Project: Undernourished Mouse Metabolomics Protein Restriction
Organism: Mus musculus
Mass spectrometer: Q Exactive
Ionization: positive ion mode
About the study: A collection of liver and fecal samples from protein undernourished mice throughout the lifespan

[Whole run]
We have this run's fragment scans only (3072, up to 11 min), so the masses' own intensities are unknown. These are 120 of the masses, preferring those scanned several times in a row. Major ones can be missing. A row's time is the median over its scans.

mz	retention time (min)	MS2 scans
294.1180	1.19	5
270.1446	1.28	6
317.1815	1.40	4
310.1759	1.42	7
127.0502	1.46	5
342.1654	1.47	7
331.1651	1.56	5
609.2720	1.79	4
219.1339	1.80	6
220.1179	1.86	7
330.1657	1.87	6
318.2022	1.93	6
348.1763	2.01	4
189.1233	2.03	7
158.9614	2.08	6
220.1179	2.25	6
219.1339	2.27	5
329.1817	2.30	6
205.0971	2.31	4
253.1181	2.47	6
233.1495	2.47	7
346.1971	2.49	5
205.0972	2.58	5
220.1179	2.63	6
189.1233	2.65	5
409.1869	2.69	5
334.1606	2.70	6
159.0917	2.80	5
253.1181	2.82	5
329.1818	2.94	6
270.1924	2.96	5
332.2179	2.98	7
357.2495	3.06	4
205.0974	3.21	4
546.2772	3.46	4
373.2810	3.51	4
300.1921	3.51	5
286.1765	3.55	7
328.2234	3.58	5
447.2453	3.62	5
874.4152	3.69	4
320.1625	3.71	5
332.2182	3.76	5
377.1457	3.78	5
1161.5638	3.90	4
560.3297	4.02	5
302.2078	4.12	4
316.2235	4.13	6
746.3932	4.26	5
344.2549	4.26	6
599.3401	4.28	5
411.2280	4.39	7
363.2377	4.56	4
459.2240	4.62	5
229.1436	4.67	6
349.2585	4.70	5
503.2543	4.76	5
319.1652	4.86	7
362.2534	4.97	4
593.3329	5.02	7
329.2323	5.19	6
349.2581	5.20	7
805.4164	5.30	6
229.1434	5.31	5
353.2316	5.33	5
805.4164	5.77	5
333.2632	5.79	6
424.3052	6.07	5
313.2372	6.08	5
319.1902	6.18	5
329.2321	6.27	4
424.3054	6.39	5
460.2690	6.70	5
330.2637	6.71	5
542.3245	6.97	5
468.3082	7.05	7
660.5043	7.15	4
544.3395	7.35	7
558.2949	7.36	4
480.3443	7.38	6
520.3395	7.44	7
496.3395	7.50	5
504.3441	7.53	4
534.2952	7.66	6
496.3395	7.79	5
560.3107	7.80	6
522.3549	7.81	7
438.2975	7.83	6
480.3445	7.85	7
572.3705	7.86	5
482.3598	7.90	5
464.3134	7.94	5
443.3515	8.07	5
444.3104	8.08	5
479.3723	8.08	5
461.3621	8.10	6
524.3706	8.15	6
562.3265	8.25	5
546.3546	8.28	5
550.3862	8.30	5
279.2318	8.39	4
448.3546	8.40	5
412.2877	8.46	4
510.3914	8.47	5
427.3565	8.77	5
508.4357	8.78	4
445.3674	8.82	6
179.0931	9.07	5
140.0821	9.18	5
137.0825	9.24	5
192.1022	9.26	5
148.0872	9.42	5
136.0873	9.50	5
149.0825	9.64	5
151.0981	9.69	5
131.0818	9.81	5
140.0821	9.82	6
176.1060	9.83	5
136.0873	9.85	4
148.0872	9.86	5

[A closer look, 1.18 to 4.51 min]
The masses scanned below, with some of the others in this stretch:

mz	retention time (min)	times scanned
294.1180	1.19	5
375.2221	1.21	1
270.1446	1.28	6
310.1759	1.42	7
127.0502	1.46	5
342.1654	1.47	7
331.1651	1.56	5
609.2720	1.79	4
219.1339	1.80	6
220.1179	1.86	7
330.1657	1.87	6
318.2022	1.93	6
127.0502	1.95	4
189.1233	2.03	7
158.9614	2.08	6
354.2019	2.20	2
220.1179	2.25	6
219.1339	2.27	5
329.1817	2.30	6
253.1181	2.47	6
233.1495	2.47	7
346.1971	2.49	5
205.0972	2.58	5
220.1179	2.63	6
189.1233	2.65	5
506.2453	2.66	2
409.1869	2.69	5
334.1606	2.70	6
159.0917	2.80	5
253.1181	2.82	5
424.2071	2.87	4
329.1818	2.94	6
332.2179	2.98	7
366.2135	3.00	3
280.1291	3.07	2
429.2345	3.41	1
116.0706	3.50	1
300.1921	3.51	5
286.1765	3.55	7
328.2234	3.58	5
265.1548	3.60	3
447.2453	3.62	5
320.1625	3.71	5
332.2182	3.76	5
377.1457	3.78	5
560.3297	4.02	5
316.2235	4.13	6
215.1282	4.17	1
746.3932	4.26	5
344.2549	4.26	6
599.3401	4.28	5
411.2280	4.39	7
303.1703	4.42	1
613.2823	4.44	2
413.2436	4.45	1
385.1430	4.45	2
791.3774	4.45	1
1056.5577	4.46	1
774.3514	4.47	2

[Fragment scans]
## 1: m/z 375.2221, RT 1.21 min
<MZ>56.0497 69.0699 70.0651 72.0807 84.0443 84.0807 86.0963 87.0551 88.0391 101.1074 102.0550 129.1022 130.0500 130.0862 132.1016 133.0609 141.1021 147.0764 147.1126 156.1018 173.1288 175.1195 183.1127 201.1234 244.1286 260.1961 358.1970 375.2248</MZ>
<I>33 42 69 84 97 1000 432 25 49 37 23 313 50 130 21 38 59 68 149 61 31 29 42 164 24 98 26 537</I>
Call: Level 3: related to the [M+H]+ ion of Lysylvaline, CC(C)C(NC(=O)C(N)CCCCN)C(=O)O, with +C5H7NO3 (+129.0426 Da). Likely C16H30N4O6, observed as [M+H]+. The formula is firmer than the structure.
Assigned peaks:
  375.2248: C16H31N4O6+ precursor
  358.1970: C16H28N3O6+ (loss of NH3)
  201.1234: C9H17N2O3+ (loss of C7H14N2O3)
  147.1126: C6H15N2O2+
  132.1016: C6H14NO2+
  130.0862: C6H12NO2+
  129.1022: C6H13N2O+
  101.1074: C5H13N2+
  88.0391: C3H6NO2+
  87.0551: C3H7N2O+
  86.0963: C5H12N+
  84.0807: C5H10N+
  84.0443: C4H6NO+
  72.0807: C4H10N+
  70.0651: C4H8N+
  69.0699: C5H9+
  56.0497: C3H6N+

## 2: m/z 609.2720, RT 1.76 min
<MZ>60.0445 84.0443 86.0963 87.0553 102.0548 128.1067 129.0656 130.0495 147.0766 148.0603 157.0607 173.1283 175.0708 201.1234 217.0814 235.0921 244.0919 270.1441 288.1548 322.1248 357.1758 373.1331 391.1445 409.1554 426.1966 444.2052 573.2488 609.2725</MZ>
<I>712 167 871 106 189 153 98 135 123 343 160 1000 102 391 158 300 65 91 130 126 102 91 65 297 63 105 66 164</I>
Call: Likely formula C23H40N6O13 ([M+H]+, ion C23H41N6O13+). Estimated probability 0.99. Class: Polypeptides.
Candidates for C23H40N6O13 [M+H]+, with the chance of each:
  CCC(C)C(NC(=O)C(N)CO)C(=O)NC(CO)C(=O)NC(CO)C(=O)NC(CO)C(=O)NC(CCC(=O)O)C(=O)O (in silico), p=19%
  none of these, p=81%
Assigned peaks:
  609.2725: C23H41N6O13+ precursor
  573.2488: C23H37N6O11+ (loss of 2 H2O)
  409.1554: C14H25N4O10+
  373.1331: C13H25O12+
  322.1248: C11H20N3O8+
  288.1548: C12H22N3O5+
  270.1441: C12H20N3O4+
  244.0919: C9H14N3O5+
  235.0921: C8H15N2O6+
  217.0814: C8H13N2O5+
  201.1234: C9H17N2O3+
  175.0708: C6H11N2O4+
  173.1283: C8H17N2O2+
  157.0607: C6H9N2O3+
  148.0603: C5H10NO4+
  147.0766: C5H11N2O3+
  130.0495: C5H8NO3+
  129.0656: C5H9N2O2+
  128.1067: C7H14NO+
  102.0548: C4H8NO2+
  87.0553: C3H7N2O+
  86.0963: C5H12N+
  84.0443: C4H6NO+
  60.0445: C2H6NO+

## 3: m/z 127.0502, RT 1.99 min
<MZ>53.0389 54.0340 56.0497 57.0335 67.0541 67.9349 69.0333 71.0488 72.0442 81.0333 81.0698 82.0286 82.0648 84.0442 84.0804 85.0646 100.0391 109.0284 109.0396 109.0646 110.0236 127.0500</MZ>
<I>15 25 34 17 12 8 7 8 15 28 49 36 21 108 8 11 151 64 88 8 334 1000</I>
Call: Composition C5H7N2O2+; not identified further. Estimated probability 1.00.
Assigned peaks:
  127.0500: C5H7N2O2+ precursor
  110.0236: C5H4NO2+ (loss of NH3)
  109.0396: C5H5N2O+ (loss of H2O)
  100.0391: C4H6NO2+ (loss of HCN)
  84.0442: C4H6NO+ (loss of HNCO)
  82.0286: C4H4NO+ (loss of CH3NO)
  72.0442: C3H6NO+ (loss of C2HNO)
  57.0335: C3H5O+ (loss of C2H2N2O)
  56.0497: C3H6N+ (loss of C2HNO2)
  54.0340: C3H4N+ (loss of C2H3NO2)
  53.0389: C4H5+ (loss of CH2N2O2)

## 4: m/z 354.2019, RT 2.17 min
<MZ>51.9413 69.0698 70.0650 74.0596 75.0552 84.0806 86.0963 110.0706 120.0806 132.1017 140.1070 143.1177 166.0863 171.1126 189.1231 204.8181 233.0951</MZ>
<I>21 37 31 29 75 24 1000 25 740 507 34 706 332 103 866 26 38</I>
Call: Ion C17H28N3O5+; neutral C17H27N3O5, RDBE 6; structure open.
Assigned peaks:
  189.1231: C8H17N2O3+ (loss of C9H11NO2)
  171.1126: C8H15N2O2+ (loss of C9H13NO3)
  166.0863: C9H12NO2+ (loss of C8H16N2O3)
  143.1177: C7H15N2O+
  132.1017: C6H14NO2+
  120.0806: C8H10N+
  86.0963: C5H12N+
  75.0552: C2H7N2O+

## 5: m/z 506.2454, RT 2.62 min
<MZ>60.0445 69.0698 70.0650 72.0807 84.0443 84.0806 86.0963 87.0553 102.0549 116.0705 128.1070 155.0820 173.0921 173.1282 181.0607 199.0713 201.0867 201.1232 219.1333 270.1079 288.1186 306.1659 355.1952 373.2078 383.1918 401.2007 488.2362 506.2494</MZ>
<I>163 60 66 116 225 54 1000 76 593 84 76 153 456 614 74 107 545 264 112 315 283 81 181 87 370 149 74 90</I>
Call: Likely formula C20H35N5O10 ([M+H]+, ion C20H36N5O10+). Estimated probability 1.00. Class: Polypeptides.
Candidates for C20H35N5O10 [M+H]+, with the chance of each:
  CCC(C)C(NC(=O)C(CO)NC(=O)C(CCC(=O)O)NC(=O)C(C)N)C(=O)NC(CO)C(=O)O (in silico), p=15%
  none of these, p=85%
Assigned peaks:
  506.2494: C20H36N5O10+ precursor
  488.2362: C20H34N5O9+ (loss of H2O)
  355.1952: C15H31O9+ (loss of C5H5N5O)
  306.1659: C12H24N3O6+
  288.1186: C11H18N3O6+
  270.1079: C11H16N3O5+
  219.1333: C9H19N2O4+
  201.1232: C9H17N2O3+
  201.0867: C8H13N2O4+
  199.0713: C8H11N2O4+
  181.0607: C8H9N2O3+
  173.1282: C8H17N2O2+
  173.0921: C7H13N2O3+
  155.0820: C7H11N2O2+
  128.1070: C7H14NO+
  116.0705: C5H10NO2+
  102.0549: C4H8NO2+
  87.0553: C3H7N2O+
  86.0963: C5H12N+
  84.0806: C5H10N+
  84.0443: C4H6NO+
  72.0807: C4H10N+
  70.0650: C4H8N+
  69.0698: C5H9+
  60.0445: C2H6NO+

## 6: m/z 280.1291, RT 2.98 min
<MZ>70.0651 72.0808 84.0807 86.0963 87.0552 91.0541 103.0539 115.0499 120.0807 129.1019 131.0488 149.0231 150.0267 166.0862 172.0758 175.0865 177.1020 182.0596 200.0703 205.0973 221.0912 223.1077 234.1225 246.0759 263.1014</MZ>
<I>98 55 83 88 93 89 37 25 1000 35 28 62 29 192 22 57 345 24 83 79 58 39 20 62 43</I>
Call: Likely formula C13H17N3O4 ([M+H]+, ion C13H18N3O4+). Estimated probability 0.96. Class: Carboxylic acids and derivatives.
Candidates for C13H17N3O4 [M+H]+, with the chance of each:
  Gly-Phe-Gly, NCC(=O)NC(Cc1ccccc1)C(=O)NCC(=O)O, p=16%
  Gly-Gly-Phe, NCC(=O)NCC(=O)NC(Cc1ccccc1)C(=O)O, p=7%
  Phe-Gly-Gly, NC(Cc1ccccc1)C(=O)NCC(=O)NCC(=O)O, p=6%
  none of these, p=71%
Assigned peaks:
  263.1014: C13H15N2O4+ (loss of NH3)
  221.0912: C11H13N2O3+ (loss of C2H5NO)
  205.0973: C11H13N2O2+ (loss of C2H5NO2)
  200.0703: C12H10NO2+
  177.1020: C10H13N2O+ (loss of C3H5NO3)
  175.0865: C10H11N2O+ (loss of C3H7NO3)
  166.0862: C9H12NO2+ (loss of C4H6N2O2)
  149.0231: C8H5O3+ (loss of C5H13N3O)
  120.0807: C8H10N+ (loss of C5H8N2O4)
  91.0541: C7H7+ (loss of C6H11N3O4)
  87.0552: C3H7N2O+ (loss of C10H11NO3)
  86.0963: C5H12N+ (loss of C8H6N2O4)
  84.0807: C5H10N+ (loss of C8H8N2O4)
  72.0808: C4H10N+
  70.0651: C4H8N+

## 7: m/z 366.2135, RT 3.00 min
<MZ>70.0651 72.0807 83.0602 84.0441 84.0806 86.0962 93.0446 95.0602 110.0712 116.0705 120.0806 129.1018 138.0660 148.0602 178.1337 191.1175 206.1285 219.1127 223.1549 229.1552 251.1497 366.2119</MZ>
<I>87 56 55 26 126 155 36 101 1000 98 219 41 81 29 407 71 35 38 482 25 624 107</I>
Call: Likely formula C17H27N5O4 ([M+H]+, ion C17H28N5O4+). Estimated probability 0.97.
Candidates for C17H27N5O4 [M+H]+, with the chance of each:
  CC(C)CC(NC(=O)C(N)Cc1cnc[nH]1)C(=O)N1CCCC1C(=O)O, p=44%
  CCC(C)C(NC(=O)C(N)Cc1cnc[nH]1)C(=O)N1CCCC1C(=O)O, p=16%
  none of these, p=40%
Assigned peaks:
  366.2119: C17H28N5O4+ precursor
  251.1497: C12H19N4O2+ (loss of C5H9NO2)
  223.1549: C11H19N4O+ (loss of C6H9NO3)
  191.1175: C11H15N2O+ (loss of C6H13N3O3)
  178.1337: C10H16N3+ (loss of C7H12N2O4)
  138.0660: C6H8N3O+
  129.1018: C6H13N2O+
  120.0806: C8H10N+
  116.0705: C5H10NO2+
  110.0712: C5H8N3+
  95.0602: C5H7N2+
  86.0962: C5H12N+
  84.0806: C5H10N+
  83.0602: C4H7N2+
  72.0807: C4H10N+
  70.0651: C4H8N+

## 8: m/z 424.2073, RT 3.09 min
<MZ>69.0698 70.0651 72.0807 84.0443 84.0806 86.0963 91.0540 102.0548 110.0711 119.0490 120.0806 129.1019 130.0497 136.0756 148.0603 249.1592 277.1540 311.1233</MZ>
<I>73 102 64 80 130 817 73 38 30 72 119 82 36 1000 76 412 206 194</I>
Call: Likely formula C20H29N3O7 ([M+H]+, ion C20H30N3O7+). Estimated probability 0.98. Class: Polypeptides.
Candidates for C20H29N3O7 [M+H]+, with the chance of each:
  Ile-Tyr-Glu, CCC(C)C(N)C(=O)NC(Cc1ccc(O)cc1)C(=O)NC(CCC(=O)O)C(=O)O, p=43%
  Leu-Tyr-Glu, CC(C)CC(N)C(=O)NC(Cc1ccc(O)cc1)C(=O)NC(CCC(=O)O)C(=O)O, p=7%
  none of these, p=50%
Assigned peaks:
  311.1233: C14H19N2O6+ (loss of C6H11NO)
  277.1540: C15H21N2O3+ (loss of C5H9NO4)
  249.1592: C14H21N2O2+ (loss of C6H9NO5)
  148.0603: C5H10NO4+
  136.0756: C8H10NO+
  129.1019: C6H13N2O+
  120.0806: C8H10N+
  119.0490: C8H7O+
  91.0540: C7H7+
  86.0963: C5H12N+
  84.0806: C5H10N+
  84.0443: C4H6NO+
  72.0807: C4H10N+
  70.0651: C4H8N+
  69.0698: C5H9+

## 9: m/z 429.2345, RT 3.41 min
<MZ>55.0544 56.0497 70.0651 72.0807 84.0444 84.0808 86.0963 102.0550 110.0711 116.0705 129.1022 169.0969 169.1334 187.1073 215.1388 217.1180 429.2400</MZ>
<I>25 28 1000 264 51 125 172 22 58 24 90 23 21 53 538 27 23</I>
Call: Likely formula C19H32N4O7 ([M+H]+, ion C19H33N4O7+). Estimated probability 0.96. Class: Polypeptides.
Candidates for C19H32N4O7 [M+H]+, with the chance of each:
  CC(C)C(N)C(=O)NC(CC(=O)O)C(=O)N1CCCC1C(=O)NC(C(=O)O)C(C)C (in silico), p=22%
  none of these, p=78%
Assigned peaks:
  215.1388: C10H19N2O3+
  187.1073: C8H15N2O3+
  129.1022: C6H13N2O+
  110.0711: C5H8N3+
  86.0963: C5H12N+
  84.0808: C5H10N+
  84.0444: C4H6NO+
  72.0807: C4H10N+
  70.0651: C4H8N+

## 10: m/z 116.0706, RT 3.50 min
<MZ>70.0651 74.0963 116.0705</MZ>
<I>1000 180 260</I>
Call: Composition C5H10NO2+; not identified further. Estimated probability 1.00. Class: Carboxylic acids and derivatives. May be an in-source fragment.
Assigned peaks:
  116.0705: C5H10NO2+ precursor
  70.0651: C4H8N+ (loss of CH2O2)

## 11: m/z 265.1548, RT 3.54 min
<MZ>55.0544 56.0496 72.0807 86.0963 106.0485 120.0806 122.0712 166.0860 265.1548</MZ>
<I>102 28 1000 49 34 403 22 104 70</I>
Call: Neutral formula C14H20N2O3 ([M+H]+); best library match Valylphenylalanine, SMILES CC(C)C(N)C(=O)NC(Cc1ccccc1)C(=O)O.
Assigned peaks:
  265.1548: C14H21N2O3+ precursor
  166.0860: C9H12NO2+ (piece *NC(Cc1ccccc1)C(=O)O)
  120.0806: C8H10N+ phenylalanine immonium
  86.0963: C5H12N+ (loss of C9H9NO3)
  72.0807: C4H10N+ valine immonium
  56.0496: C3H6N+
  55.0544: C4H7+

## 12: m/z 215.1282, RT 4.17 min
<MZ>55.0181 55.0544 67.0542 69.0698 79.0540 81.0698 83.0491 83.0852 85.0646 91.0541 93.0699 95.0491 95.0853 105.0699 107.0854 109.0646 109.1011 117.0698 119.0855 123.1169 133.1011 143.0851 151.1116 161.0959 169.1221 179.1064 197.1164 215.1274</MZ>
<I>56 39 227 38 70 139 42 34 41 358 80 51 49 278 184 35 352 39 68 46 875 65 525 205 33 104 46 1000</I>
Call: Tentative: 2-Undecenedioic acid (C11H18O4, [M+H]+), O=C(O)C=CCCCCCCCC(=O)O, or a close isomer. Lipid shorthand: FA 11:2;O2. Class: Lipids and lipid-like molecules > Fatty Acyls.
Assigned peaks:
  215.1274: C11H19O4+ precursor
  151.1116: C10H15O+ (loss of CH2O2 + H2O)
  133.1011: C10H13+
  123.1169: C9H15+ (loss of C2H4O4)
  109.1011: C8H13+ (loss of C3H6O4)
  109.0646: C7H9O+ (loss of C4H10O3)
  107.0854: C8H11+ (loss of C3H8O4)
  105.0699: C8H9+
  95.0491: C6H7O+ (loss of C5H12O3)
  93.0699: C7H9+ (loss of C4H10O4)
  91.0541: C7H7+
  85.0646: C5H9O+ (loss of C6H10O3)
  83.0491: C5H7O+ (loss of C6H12O3)
  81.0698: C6H9+ (loss of C5H10O4)
  79.0540: C6H7+ (loss of C5H12O4)

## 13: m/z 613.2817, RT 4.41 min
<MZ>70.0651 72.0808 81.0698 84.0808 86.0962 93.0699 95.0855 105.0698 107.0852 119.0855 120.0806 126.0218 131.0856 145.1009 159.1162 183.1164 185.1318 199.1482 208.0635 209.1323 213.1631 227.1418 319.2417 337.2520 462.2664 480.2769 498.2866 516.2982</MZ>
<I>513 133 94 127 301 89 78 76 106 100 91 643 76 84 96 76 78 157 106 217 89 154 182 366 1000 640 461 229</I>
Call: Composition C26H49N2O10S2+; not identified further. Estimated probability 0.93. Class: Steroids and steroid derivatives.
Assigned peaks:
  516.2982: C26H46NO7S+ (loss of H3NO3S)
  213.1631: C16H21+
  208.0635: C7H14NO4S+
  199.1482: C15H19+
  185.1318: C14H17+
  183.1164: C14H15+
  159.1162: C12H15+
  145.1009: C11H13+
  131.0856: C10H11+
  126.0218: C2H8NO3S+
  120.0806: C8H10N+
  119.0855: C9H11+
  107.0852: C8H11+
  105.0698: C8H9+
  95.0855: C7H11+
  93.0699: C7H9+
  86.0962: C5H12N+
  84.0808: C5H10N+
  81.0698: C6H9+
  72.0808: C4H10N+
  70.0651: C4H8N+

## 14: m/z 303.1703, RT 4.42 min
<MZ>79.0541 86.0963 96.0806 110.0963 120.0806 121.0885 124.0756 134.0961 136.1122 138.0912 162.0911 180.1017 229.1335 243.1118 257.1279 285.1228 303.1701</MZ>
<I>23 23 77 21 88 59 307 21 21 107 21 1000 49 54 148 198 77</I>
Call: Best ion formula, uncertain: C17H23N2O3+. Estimated probability 0.75.
Assigned peaks:
  303.1701: C17H23N2O3+ precursor
  257.1279: C15H17N2O2+ (loss of C2H6O)
  243.1118: C14H15N2O2+ (loss of C3H8O)
  229.1335: C14H17N2O+ (loss of C3H6O2)
  180.1017: C10H14NO2+ (loss of C7H9NO)
  138.0912: C8H12NO+ (loss of C9H11NO2)
  124.0756: C7H10NO+ (loss of C10H13NO2)
  120.0806: C8H10N+ (loss of C9H13NO3)
  96.0806: C6H10N+

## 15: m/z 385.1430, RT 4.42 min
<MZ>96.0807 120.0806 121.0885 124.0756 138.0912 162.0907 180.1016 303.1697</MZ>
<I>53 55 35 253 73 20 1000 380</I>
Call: Ranked ion formulas (unconfirmed): C17H25N2O6S+ 0.62. Top candidate: [M+H]+ of C17H24N2O6S. Under C17H25N2O6S+: peaks explained: 303.1697 C17H23N2O3+, 180.1016 C10H14NO2+, 138.0912 C8H12NO+, 124.0756 C7H10NO+, 120.0806 C8H10N+, 96.0807 C6H10N+.

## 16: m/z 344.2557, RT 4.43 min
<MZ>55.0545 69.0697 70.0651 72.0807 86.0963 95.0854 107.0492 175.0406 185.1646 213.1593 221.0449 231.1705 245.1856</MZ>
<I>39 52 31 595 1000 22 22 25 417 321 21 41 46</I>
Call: Likely formula C17H33N3O4 ([M+H]+, ion C17H34N3O4+). Estimated probability 0.98. Class: Polypeptides.
Candidates for C17H33N3O4 [M+H]+, with the chance of each:
  Val-Ile-Ile, CCC(C)C(NC(=O)C(NC(=O)C(N)C(C)C)C(C)CC)C(=O)O, p=6%
  Val-Ile-Leu, CCC(C)C(NC(=O)C(N)C(C)C)C(=O)NC(CC(C)C)C(=O)O, p=4%
  Val-Leu-Ile, CCC(C)C(NC(=O)C(CC(C)C)NC(=O)C(N)C(C)C)C(=O)O, p=3%
  none of these, p=87%
Assigned peaks:
  245.1856: C12H25N2O3+ (loss of C5H9NO)
  231.1705: C11H23N2O3+ (loss of C6H11NO)
  213.1593: C11H21N2O2+ (loss of C6H13NO2)
  185.1646: C10H21N2O+ (loss of C7H13NO3)
  86.0963: C5H12N+
  72.0807: C4H10N+
  69.0697: C5H9+

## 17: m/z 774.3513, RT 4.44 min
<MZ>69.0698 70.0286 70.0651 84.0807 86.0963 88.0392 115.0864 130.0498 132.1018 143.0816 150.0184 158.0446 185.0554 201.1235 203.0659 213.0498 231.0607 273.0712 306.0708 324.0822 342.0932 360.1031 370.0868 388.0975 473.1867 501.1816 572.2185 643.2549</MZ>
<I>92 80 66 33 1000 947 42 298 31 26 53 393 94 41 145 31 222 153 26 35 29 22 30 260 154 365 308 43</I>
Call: Likely formula C32H51N7O15 ([M+H]+, ion C32H52N7O15+). Estimated probability 0.87.
Assigned peaks:
  643.2549: C26H39N6O13+ (loss of C6H13NO2)
  572.2185: C23H34N5O12+
  273.0712: C10H13N2O7+
  231.0607: C8H11N2O6+
  203.0659: C7H11N2O5+
  201.1235: C9H17N2O3+
  185.0554: C7H9N2O4+
  158.0446: C6H8NO4+
  150.0184: C7H4NO3+
  130.0498: C5H8NO3+
  115.0864: C5H11N2O+
  88.0392: C3H6NO2+
  86.0963: C5H12N+
  70.0651: C4H8N+
  70.0286: C3H4NO+
  69.0698: C5H9+

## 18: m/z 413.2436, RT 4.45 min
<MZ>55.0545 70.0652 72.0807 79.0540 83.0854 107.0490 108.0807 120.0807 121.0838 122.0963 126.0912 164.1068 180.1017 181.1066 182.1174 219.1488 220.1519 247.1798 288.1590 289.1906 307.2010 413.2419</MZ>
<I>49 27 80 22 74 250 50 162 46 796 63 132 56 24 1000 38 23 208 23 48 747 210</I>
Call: Best ion formula, uncertain: C24H33N2O4+. Estimated probability 0.79.
Assigned peaks:
  413.2419: C24H33N2O4+ precursor
  307.2010: C17H27N2O3+ (loss of C7H6O)
  289.1906: C17H25N2O2+ (loss of C7H8O2)
  247.1798: C15H23N2O+ (loss of C9H10O3)
  182.1174: C10H16NO2+
  180.1017: C10H14NO2+
  164.1068: C10H14NO+
  126.0912: C7H12NO+
  122.0963: C8H12N+
  120.0807: C8H10N+
  108.0807: C7H10N+
  107.0490: C7H7O+
  83.0854: C6H11+
  72.0807: C4H10N+
  55.0545: C4H7+

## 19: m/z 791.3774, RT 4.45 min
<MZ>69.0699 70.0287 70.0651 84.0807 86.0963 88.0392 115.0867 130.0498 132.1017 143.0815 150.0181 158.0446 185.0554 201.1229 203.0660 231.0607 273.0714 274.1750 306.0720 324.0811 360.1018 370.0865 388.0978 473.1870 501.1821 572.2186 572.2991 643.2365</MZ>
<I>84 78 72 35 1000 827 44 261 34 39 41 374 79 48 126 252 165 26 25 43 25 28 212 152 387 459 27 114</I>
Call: Appears at about the same time as scan 17, and the two masses fit one molecule, C32H51N7O15, as [M+H]+ there and [M+NH4]+ here. That would make the ion C32H55N8O15+.
Assigned peaks:
  572.2186: C23H34N5O12+
  273.0714: C10H13N2O7+
  231.0607: C8H11N2O6+
  203.0660: C7H11N2O5+
  201.1229: C9H17N2O3+
  185.0554: C7H9N2O4+
  158.0446: C6H8NO4+
  150.0181: C7H4NO3+
  130.0498: C5H8NO3+
  115.0867: C5H11N2O+
  88.0392: C3H6NO2+
  86.0963: C5H12N+
  70.0651: C4H8N+
  70.0287: C3H4NO+
  69.0699: C5H9+

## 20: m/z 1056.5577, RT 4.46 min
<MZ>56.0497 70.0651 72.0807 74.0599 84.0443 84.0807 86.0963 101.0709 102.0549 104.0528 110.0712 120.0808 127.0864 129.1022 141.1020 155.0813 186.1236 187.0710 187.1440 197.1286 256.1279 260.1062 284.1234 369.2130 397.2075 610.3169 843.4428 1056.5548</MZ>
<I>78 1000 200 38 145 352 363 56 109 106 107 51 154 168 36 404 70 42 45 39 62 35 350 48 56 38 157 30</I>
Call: Best ion formula, uncertain: C46H78N11O17+. Estimated probability 0.60.
Assigned peaks:
  1056.5548: C46H78N11O17+ precursor
  284.1234: C12H18N3O5+
  187.1440: C9H19N2O2+
  187.0710: C7H11N2O4+
  186.1236: C8H16N3O2+
  155.0813: C7H11N2O2+
  129.1022: C6H13N2O+
  127.0864: C6H11N2O+
  120.0808: C8H10N+
  110.0712: C5H8N3+
  102.0549: C4H8NO2+
  101.0709: C4H9N2O+
  86.0963: C5H12N+
  84.0807: C5H10N+
  84.0443: C4H6NO+
  72.0807: C4H10N+
  70.0651: C4H8N+
  56.0497: C3H6N+

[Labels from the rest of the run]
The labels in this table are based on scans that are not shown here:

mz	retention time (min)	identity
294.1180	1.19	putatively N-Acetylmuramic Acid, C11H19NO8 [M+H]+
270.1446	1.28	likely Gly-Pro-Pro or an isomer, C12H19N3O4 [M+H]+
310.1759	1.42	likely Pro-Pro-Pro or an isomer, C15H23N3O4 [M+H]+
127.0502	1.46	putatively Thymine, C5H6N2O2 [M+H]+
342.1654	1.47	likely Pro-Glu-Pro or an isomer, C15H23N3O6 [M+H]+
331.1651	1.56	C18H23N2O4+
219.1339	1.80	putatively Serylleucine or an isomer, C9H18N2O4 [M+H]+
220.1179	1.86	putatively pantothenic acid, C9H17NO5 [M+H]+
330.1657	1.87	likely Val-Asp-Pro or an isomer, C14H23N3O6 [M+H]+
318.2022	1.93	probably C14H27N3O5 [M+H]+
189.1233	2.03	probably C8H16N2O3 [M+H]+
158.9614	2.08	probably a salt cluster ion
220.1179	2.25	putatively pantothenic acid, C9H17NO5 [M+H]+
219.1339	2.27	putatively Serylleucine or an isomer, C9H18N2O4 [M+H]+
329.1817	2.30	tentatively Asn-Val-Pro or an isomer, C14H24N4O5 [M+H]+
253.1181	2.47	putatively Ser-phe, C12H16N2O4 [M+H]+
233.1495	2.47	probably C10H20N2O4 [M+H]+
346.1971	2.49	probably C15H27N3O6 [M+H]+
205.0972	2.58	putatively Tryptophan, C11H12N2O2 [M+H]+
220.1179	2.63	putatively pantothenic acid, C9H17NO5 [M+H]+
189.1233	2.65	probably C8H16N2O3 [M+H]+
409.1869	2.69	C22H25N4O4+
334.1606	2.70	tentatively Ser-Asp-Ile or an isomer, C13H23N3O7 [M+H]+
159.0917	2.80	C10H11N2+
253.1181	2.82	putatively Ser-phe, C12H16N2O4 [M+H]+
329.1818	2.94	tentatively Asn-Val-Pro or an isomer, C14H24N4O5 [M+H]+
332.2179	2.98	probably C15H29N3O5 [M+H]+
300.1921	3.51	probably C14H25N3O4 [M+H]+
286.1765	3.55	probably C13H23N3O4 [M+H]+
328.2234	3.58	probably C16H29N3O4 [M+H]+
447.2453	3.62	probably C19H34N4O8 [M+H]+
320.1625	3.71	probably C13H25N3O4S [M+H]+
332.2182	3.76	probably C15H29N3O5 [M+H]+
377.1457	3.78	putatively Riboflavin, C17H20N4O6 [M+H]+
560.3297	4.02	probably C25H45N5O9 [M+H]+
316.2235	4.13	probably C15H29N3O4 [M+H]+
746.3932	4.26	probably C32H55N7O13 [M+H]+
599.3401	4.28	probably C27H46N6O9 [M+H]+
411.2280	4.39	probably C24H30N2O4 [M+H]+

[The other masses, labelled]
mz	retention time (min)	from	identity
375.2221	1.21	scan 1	probably C16H30N4O6 [M+H]+
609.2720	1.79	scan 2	probably C23H40N6O13 [M+H]+
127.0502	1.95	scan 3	C5H7N2O2+
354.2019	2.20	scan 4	C17H28N3O5+
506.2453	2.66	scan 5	probably C20H35N5O10 [M+H]+
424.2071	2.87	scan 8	probably C20H29N3O7 [M+H]+
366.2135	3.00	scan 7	probably C17H27N5O4 [M+H]+
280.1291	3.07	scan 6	probably C13H17N3O4 [M+H]+
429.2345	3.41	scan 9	probably C19H32N4O7 [M+H]+
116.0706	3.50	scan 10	C5H10NO2+
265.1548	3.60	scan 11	putatively Valylphenylalanine, C14H20N2O3 [M+H]+
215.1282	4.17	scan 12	tentatively 2-Undecenedioic acid or an isomer, C11H18O4 [M+H]+
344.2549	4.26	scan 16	probably C17H33N3O4 [M+H]+
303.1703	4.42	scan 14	tentatively C17H23N2O3+
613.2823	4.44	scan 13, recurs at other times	C26H49N2O10S2+ (perhaps background, or a peak's tail)
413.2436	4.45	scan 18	tentatively C24H33N2O4+
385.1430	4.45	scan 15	unknown
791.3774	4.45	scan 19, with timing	probably [M+NH4]+ of the molecule that gives 774.3514 (C32H51N7O15)
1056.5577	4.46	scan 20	tentatively C46H78N11O17+
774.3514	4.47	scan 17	probably C32H51N7O15 [M+H]+

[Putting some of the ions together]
- At 4.47 min, 2 masses probably come from one molecule, C32H51N7O15: 774.3514 [M+H]+ and 791.3774 [M+NH4]+.